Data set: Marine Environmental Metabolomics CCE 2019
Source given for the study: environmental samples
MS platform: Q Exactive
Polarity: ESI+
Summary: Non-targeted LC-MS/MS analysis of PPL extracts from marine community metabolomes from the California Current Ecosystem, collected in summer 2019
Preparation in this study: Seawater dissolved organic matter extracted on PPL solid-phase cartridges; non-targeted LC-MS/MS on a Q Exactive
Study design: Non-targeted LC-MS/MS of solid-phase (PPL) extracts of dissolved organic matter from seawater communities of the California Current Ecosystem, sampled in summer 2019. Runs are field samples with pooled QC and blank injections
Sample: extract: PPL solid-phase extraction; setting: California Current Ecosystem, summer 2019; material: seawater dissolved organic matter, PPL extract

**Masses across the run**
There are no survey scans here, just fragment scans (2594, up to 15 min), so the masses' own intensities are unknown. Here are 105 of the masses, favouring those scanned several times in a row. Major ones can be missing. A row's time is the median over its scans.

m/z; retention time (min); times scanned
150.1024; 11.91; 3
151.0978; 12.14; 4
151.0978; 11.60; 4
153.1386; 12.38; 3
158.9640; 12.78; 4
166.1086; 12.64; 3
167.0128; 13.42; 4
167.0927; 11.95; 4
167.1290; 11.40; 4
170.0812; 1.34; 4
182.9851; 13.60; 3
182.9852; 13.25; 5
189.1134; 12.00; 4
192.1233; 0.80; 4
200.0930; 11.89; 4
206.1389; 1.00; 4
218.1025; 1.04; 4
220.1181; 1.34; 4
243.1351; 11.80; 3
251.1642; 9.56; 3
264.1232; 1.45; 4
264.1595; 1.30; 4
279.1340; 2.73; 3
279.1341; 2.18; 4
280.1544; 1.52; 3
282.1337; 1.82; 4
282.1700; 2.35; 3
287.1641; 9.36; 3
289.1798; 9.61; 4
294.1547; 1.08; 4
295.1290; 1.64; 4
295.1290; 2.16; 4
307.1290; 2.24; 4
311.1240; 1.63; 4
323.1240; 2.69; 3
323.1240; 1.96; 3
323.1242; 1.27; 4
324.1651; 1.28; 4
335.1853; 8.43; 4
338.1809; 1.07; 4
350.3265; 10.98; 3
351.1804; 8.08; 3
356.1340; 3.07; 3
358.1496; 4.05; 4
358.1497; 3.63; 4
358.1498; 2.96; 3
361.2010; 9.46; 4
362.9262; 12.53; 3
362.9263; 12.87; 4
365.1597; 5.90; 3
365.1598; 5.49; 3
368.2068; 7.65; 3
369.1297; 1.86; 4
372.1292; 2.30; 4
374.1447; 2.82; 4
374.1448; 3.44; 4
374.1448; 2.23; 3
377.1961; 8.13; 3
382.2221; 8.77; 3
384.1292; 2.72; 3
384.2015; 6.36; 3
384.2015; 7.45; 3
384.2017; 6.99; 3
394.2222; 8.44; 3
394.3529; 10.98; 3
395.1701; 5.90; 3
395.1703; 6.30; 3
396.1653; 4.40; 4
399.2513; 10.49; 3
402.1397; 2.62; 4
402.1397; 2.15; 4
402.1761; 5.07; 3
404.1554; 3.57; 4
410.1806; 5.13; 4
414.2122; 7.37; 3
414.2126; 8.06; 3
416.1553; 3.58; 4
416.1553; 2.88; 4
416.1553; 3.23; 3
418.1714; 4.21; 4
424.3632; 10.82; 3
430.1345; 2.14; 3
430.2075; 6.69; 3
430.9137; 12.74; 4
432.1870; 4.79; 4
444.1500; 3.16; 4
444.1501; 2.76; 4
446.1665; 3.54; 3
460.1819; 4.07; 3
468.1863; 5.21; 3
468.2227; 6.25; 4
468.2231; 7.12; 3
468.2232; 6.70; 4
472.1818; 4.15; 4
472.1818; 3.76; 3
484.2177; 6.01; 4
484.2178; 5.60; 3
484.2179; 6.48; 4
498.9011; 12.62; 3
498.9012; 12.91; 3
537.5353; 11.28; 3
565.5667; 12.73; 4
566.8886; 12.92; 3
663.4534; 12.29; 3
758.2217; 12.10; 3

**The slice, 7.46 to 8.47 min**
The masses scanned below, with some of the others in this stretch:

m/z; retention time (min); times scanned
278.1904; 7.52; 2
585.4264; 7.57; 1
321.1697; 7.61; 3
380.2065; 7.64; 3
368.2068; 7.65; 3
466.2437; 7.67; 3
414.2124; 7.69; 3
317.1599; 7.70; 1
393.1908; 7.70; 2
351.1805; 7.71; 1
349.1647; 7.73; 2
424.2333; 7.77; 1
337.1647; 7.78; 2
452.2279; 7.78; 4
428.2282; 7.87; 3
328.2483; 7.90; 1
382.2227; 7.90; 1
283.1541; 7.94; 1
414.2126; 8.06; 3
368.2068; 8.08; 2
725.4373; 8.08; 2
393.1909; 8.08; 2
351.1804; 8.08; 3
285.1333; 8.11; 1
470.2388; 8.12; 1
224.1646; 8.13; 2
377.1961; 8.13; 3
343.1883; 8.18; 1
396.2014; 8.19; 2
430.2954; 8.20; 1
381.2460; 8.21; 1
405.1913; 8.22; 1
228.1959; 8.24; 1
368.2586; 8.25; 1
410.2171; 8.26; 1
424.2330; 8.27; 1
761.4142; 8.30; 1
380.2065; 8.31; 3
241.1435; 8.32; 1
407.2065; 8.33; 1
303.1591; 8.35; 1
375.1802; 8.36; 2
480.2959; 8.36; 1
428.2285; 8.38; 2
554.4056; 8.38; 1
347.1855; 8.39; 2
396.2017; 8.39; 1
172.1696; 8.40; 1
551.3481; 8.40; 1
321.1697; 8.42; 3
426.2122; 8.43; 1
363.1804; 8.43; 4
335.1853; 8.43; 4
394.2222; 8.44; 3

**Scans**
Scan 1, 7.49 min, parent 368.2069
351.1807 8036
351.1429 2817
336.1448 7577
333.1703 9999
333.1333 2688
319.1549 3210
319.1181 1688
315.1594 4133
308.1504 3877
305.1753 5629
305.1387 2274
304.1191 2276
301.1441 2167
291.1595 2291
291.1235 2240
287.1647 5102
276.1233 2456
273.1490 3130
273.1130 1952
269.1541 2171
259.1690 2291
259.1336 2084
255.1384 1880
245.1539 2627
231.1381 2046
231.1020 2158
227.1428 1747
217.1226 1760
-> Composition C19H30NO6+; not identified further. Estimated probability 0.99.

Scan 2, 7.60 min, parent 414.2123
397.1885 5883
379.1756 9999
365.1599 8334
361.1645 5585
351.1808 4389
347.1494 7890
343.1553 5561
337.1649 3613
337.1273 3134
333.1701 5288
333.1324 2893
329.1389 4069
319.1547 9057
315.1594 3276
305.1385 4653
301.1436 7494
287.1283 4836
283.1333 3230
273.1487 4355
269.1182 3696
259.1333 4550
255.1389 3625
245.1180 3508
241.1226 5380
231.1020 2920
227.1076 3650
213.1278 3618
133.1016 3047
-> C20H32NO8+; most likely C20H28O8 as [M+NH4]+. No structure assigned. Estimated probability 0.97.

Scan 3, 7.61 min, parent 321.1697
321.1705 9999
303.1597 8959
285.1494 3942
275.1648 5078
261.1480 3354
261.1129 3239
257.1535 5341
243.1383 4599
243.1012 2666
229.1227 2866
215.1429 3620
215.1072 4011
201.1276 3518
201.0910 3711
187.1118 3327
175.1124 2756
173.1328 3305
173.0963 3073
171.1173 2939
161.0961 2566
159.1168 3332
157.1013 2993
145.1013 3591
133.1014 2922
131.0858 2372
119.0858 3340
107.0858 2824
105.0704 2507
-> Composition C18H25O5+; not identified further. Estimated probability 1.00.

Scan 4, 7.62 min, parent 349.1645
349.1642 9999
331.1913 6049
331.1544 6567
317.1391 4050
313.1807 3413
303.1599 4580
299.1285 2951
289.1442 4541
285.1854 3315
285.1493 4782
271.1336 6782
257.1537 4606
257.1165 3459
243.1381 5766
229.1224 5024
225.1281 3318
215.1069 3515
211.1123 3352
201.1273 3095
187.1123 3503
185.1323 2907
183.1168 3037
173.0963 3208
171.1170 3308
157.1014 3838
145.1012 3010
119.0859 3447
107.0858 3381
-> Composition C19H25O6+; not identified further. Estimated probability 1.00.

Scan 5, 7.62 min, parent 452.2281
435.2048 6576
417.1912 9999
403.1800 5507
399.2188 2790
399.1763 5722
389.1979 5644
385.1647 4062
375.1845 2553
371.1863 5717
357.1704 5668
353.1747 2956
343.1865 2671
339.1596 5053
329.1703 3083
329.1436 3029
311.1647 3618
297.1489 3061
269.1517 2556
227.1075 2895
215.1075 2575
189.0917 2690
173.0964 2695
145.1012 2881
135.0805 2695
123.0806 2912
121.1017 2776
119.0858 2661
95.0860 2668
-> C23H34NO8+; most likely C23H30O8 as [M+NH4]+. No structure assigned. Estimated probability 0.94.

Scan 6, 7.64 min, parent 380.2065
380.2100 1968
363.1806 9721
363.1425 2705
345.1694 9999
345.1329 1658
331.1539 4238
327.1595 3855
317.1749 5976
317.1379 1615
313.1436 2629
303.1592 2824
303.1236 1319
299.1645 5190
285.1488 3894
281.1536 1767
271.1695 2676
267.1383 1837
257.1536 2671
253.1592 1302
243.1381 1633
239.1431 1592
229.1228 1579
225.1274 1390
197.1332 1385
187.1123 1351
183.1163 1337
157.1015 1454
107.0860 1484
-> C20H30NO6+; most likely C20H26O6 as [M+NH4]+. No structure assigned. Estimated probability 0.97.

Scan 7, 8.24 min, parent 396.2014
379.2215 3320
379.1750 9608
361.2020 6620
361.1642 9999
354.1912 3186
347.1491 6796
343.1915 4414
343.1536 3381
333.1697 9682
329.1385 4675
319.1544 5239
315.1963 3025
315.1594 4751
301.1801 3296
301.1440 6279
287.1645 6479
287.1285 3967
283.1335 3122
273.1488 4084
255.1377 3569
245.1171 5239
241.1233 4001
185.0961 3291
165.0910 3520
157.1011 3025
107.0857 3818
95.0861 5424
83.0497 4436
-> Composition C20H30NO7+; not identified further. Estimated probability 0.99.

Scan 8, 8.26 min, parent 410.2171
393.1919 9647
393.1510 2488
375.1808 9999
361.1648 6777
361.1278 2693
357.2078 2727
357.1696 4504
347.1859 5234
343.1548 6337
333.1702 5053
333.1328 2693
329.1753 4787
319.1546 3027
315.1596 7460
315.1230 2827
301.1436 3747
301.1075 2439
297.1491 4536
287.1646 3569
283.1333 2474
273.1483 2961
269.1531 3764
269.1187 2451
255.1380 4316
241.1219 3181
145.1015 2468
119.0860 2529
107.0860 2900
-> C21H32NO7+; most likely C21H28O7 as [M+NH4]+. No structure assigned. Estimated probability 0.94.

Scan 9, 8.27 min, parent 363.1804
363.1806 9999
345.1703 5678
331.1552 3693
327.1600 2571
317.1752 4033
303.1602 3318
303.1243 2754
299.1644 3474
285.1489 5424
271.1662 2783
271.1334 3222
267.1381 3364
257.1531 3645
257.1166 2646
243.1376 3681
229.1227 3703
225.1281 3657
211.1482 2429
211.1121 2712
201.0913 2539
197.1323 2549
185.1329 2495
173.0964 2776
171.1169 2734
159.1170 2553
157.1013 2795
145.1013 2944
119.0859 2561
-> Composition C20H27O6+; not identified further. Estimated probability 1.00.

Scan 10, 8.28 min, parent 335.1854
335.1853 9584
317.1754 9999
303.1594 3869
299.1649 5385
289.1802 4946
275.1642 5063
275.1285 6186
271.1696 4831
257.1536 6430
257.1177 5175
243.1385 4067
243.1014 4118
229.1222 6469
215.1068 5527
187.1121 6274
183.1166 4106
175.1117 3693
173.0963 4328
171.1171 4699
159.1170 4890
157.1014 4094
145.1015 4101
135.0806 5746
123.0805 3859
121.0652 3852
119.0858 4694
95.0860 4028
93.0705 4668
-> Composition C19H27O5+; not identified further. Estimated probability 1.00.

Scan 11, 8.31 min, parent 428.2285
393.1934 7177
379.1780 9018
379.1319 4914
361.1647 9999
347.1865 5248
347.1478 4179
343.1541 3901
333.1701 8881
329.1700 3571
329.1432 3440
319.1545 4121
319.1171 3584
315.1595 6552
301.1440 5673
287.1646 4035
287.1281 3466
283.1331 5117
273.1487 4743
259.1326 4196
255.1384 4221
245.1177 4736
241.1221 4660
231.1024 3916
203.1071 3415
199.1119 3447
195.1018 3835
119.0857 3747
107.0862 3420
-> C21H34NO8+; most likely C21H30O8 as [M+NH4]+. No structure assigned. Estimated probability 0.94.

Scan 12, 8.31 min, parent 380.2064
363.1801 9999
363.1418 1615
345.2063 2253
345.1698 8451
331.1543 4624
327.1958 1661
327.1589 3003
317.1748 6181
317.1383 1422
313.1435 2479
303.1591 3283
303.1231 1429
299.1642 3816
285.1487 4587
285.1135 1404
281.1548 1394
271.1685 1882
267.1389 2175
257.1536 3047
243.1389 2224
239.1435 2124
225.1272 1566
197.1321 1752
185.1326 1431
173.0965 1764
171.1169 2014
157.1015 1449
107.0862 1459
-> C20H30NO6+; most likely C20H26O6 as [M+NH4]+. No structure assigned. Estimated probability 0.98.

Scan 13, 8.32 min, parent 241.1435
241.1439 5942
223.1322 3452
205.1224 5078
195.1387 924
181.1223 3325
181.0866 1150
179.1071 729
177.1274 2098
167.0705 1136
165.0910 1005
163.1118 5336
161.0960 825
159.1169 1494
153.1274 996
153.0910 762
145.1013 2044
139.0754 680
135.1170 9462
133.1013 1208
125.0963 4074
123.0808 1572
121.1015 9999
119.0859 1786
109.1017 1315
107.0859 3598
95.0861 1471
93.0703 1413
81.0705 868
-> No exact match. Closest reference: 3-Butylidene-6,7-dihydroxy-4,5,6,7-tetrahydro-2-benzofuran-1(3H)-one, CCC=Cc1oc(O)c2c1CCC(O)C2O ([M+H]+ 225.1121), shifted by +16.0313 (+CH4). That gives C13H20O4 ([M+H]+). The link is tentative.

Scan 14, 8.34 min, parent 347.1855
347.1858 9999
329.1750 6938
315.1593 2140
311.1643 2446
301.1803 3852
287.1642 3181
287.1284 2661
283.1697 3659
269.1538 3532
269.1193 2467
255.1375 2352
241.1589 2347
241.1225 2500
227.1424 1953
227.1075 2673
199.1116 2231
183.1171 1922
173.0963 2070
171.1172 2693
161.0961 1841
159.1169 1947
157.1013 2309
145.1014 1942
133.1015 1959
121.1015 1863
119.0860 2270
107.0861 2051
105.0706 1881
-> Composition C20H27O5+; not identified further. Estimated probability 0.99.

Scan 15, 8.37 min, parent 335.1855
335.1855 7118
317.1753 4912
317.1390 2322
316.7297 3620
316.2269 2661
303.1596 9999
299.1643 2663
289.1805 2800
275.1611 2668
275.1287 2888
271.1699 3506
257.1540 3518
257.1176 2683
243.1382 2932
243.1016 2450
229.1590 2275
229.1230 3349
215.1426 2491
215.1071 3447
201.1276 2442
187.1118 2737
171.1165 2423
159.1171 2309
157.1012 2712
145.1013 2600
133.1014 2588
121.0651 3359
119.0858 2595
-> Composition C19H27O5+; not identified further. Estimated probability 1.00.

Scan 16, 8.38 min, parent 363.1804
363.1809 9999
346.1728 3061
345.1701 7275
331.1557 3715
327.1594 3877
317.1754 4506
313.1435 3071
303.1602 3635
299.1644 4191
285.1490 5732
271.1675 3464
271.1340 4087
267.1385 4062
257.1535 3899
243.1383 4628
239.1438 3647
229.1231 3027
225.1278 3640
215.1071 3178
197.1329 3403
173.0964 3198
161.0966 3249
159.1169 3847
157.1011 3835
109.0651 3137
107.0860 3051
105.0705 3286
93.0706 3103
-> Composition C20H27O6+; not identified further. Estimated probability 1.00.

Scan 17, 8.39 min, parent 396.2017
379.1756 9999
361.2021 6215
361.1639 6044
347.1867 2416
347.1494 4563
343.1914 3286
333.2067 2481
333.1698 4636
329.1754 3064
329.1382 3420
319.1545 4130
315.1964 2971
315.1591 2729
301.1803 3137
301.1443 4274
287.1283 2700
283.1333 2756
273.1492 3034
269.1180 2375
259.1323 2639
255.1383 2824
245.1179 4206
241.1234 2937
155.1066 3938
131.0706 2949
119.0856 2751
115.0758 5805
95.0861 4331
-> C20H30NO7+; most likely C20H26O7 as [M+NH4]+. No structure assigned. Estimated probability 0.93.

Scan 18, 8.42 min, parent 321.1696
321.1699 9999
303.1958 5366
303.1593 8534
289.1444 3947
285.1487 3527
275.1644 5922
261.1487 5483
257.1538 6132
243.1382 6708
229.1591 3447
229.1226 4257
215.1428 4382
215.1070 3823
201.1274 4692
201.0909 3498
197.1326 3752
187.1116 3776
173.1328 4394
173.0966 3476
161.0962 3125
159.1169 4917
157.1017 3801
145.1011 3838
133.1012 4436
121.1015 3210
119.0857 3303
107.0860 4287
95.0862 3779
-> C18H25O5+; most likely C18H24O5 as [M+H]+. No structure assigned. Estimated probability 0.88.

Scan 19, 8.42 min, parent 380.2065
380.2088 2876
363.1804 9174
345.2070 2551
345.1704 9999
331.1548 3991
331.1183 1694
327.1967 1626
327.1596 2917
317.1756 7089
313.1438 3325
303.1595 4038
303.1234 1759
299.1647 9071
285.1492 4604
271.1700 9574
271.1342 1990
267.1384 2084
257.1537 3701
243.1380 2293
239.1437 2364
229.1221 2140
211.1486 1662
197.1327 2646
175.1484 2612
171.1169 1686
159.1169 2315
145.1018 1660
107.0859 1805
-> C20H30NO6+; most likely C20H26O6 as [M+NH4]+. No structure assigned. Estimated probability 0.96.

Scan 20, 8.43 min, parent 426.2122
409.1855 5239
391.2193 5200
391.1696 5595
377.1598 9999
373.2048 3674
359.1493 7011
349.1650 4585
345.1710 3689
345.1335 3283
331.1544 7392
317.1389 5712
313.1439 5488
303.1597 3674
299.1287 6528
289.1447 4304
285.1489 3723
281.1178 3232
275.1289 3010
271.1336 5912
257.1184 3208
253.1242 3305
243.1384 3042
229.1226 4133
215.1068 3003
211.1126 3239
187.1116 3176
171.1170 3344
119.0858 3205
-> C21H32NO8+; most likely C21H28O8 as [M+NH4]+. No structure assigned. Estimated probability 0.96.

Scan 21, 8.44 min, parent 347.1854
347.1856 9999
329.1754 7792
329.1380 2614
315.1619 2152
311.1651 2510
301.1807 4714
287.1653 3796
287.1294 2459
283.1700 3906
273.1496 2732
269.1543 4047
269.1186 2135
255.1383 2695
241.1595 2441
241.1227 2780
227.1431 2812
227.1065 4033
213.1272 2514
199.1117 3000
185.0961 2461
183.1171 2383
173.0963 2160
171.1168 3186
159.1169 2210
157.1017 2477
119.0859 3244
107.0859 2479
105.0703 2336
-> Composition C20H27O5+; not identified further. Estimated probability 1.00.

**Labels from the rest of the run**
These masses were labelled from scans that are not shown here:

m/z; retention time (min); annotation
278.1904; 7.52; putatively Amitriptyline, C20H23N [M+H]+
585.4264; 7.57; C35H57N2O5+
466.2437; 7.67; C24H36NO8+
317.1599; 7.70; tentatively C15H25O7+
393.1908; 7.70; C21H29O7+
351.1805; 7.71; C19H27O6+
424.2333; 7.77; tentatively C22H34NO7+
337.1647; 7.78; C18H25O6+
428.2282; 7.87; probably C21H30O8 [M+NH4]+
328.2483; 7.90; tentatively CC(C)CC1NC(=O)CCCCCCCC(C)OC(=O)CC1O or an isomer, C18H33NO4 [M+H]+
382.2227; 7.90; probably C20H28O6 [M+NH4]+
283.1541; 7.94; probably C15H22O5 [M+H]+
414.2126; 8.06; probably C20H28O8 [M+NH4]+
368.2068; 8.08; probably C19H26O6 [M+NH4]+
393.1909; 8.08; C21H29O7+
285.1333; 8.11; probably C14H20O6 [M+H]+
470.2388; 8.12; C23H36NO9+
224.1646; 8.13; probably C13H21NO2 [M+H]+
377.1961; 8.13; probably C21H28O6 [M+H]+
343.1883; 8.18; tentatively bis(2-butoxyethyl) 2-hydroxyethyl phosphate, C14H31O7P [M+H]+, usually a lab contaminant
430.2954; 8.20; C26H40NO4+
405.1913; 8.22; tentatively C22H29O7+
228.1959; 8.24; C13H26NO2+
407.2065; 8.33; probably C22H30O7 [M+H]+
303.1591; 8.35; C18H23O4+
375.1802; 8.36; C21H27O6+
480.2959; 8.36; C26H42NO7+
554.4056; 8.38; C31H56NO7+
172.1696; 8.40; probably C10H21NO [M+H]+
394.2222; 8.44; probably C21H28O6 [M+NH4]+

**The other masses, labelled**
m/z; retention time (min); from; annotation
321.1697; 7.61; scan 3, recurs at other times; C18H25O5+ (perhaps background, or a peak's tail)
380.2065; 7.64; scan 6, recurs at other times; probably C20H26O6 [M+NH4]+ (perhaps background, or a peak's tail)
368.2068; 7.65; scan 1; C19H30NO6+
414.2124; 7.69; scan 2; probably C20H28O8 [M+NH4]+
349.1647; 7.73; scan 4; C19H25O6+
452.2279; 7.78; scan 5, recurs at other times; probably C23H30O8 [M+NH4]+ (perhaps background, or a peak's tail)
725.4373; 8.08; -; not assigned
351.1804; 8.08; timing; probably [M+H]+ of the molecule that gives 368.2068 (C19H26O6)
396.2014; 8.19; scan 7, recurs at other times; C20H30NO7+ (perhaps background, or a peak's tail)
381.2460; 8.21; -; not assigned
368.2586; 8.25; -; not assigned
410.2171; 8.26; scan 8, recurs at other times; probably C21H28O7 [M+NH4]+ (perhaps background, or a peak's tail)
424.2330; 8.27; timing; probably [M+NH4]+ of the molecule that gives 407.2065 (C22H30O7)
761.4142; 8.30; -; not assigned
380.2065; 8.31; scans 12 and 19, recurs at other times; probably C20H26O6 [M+NH4]+ (perhaps background, or a peak's tail)
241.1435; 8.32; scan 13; probably C13H20O4 [M+H]+
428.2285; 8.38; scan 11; probably C21H30O8 [M+NH4]+
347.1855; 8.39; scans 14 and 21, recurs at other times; C20H27O5+ (perhaps background, or a peak's tail)
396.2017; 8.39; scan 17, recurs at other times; probably C20H26O7 [M+NH4]+ (perhaps background, or a peak's tail)
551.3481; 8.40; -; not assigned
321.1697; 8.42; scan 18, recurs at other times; probably C18H24O5 [M+H]+ (perhaps background, or a peak's tail)
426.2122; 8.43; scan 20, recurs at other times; probably C21H28O8 [M+NH4]+ (perhaps background, or a peak's tail)
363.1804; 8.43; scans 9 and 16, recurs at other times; C20H27O6+ (perhaps background, or a peak's tail)
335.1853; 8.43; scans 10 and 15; C19H27O5+

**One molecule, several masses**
- At 8.08 min, 2 masses probably come from one molecule, C19H26O6: 368.2068 [M+NH4]+ and 351.1804 [M+H]+.
- At 8.33 min, 2 masses probably come from one molecule, C22H30O7: 407.2065 [M+H]+ and 424.2330 [M+NH4]+.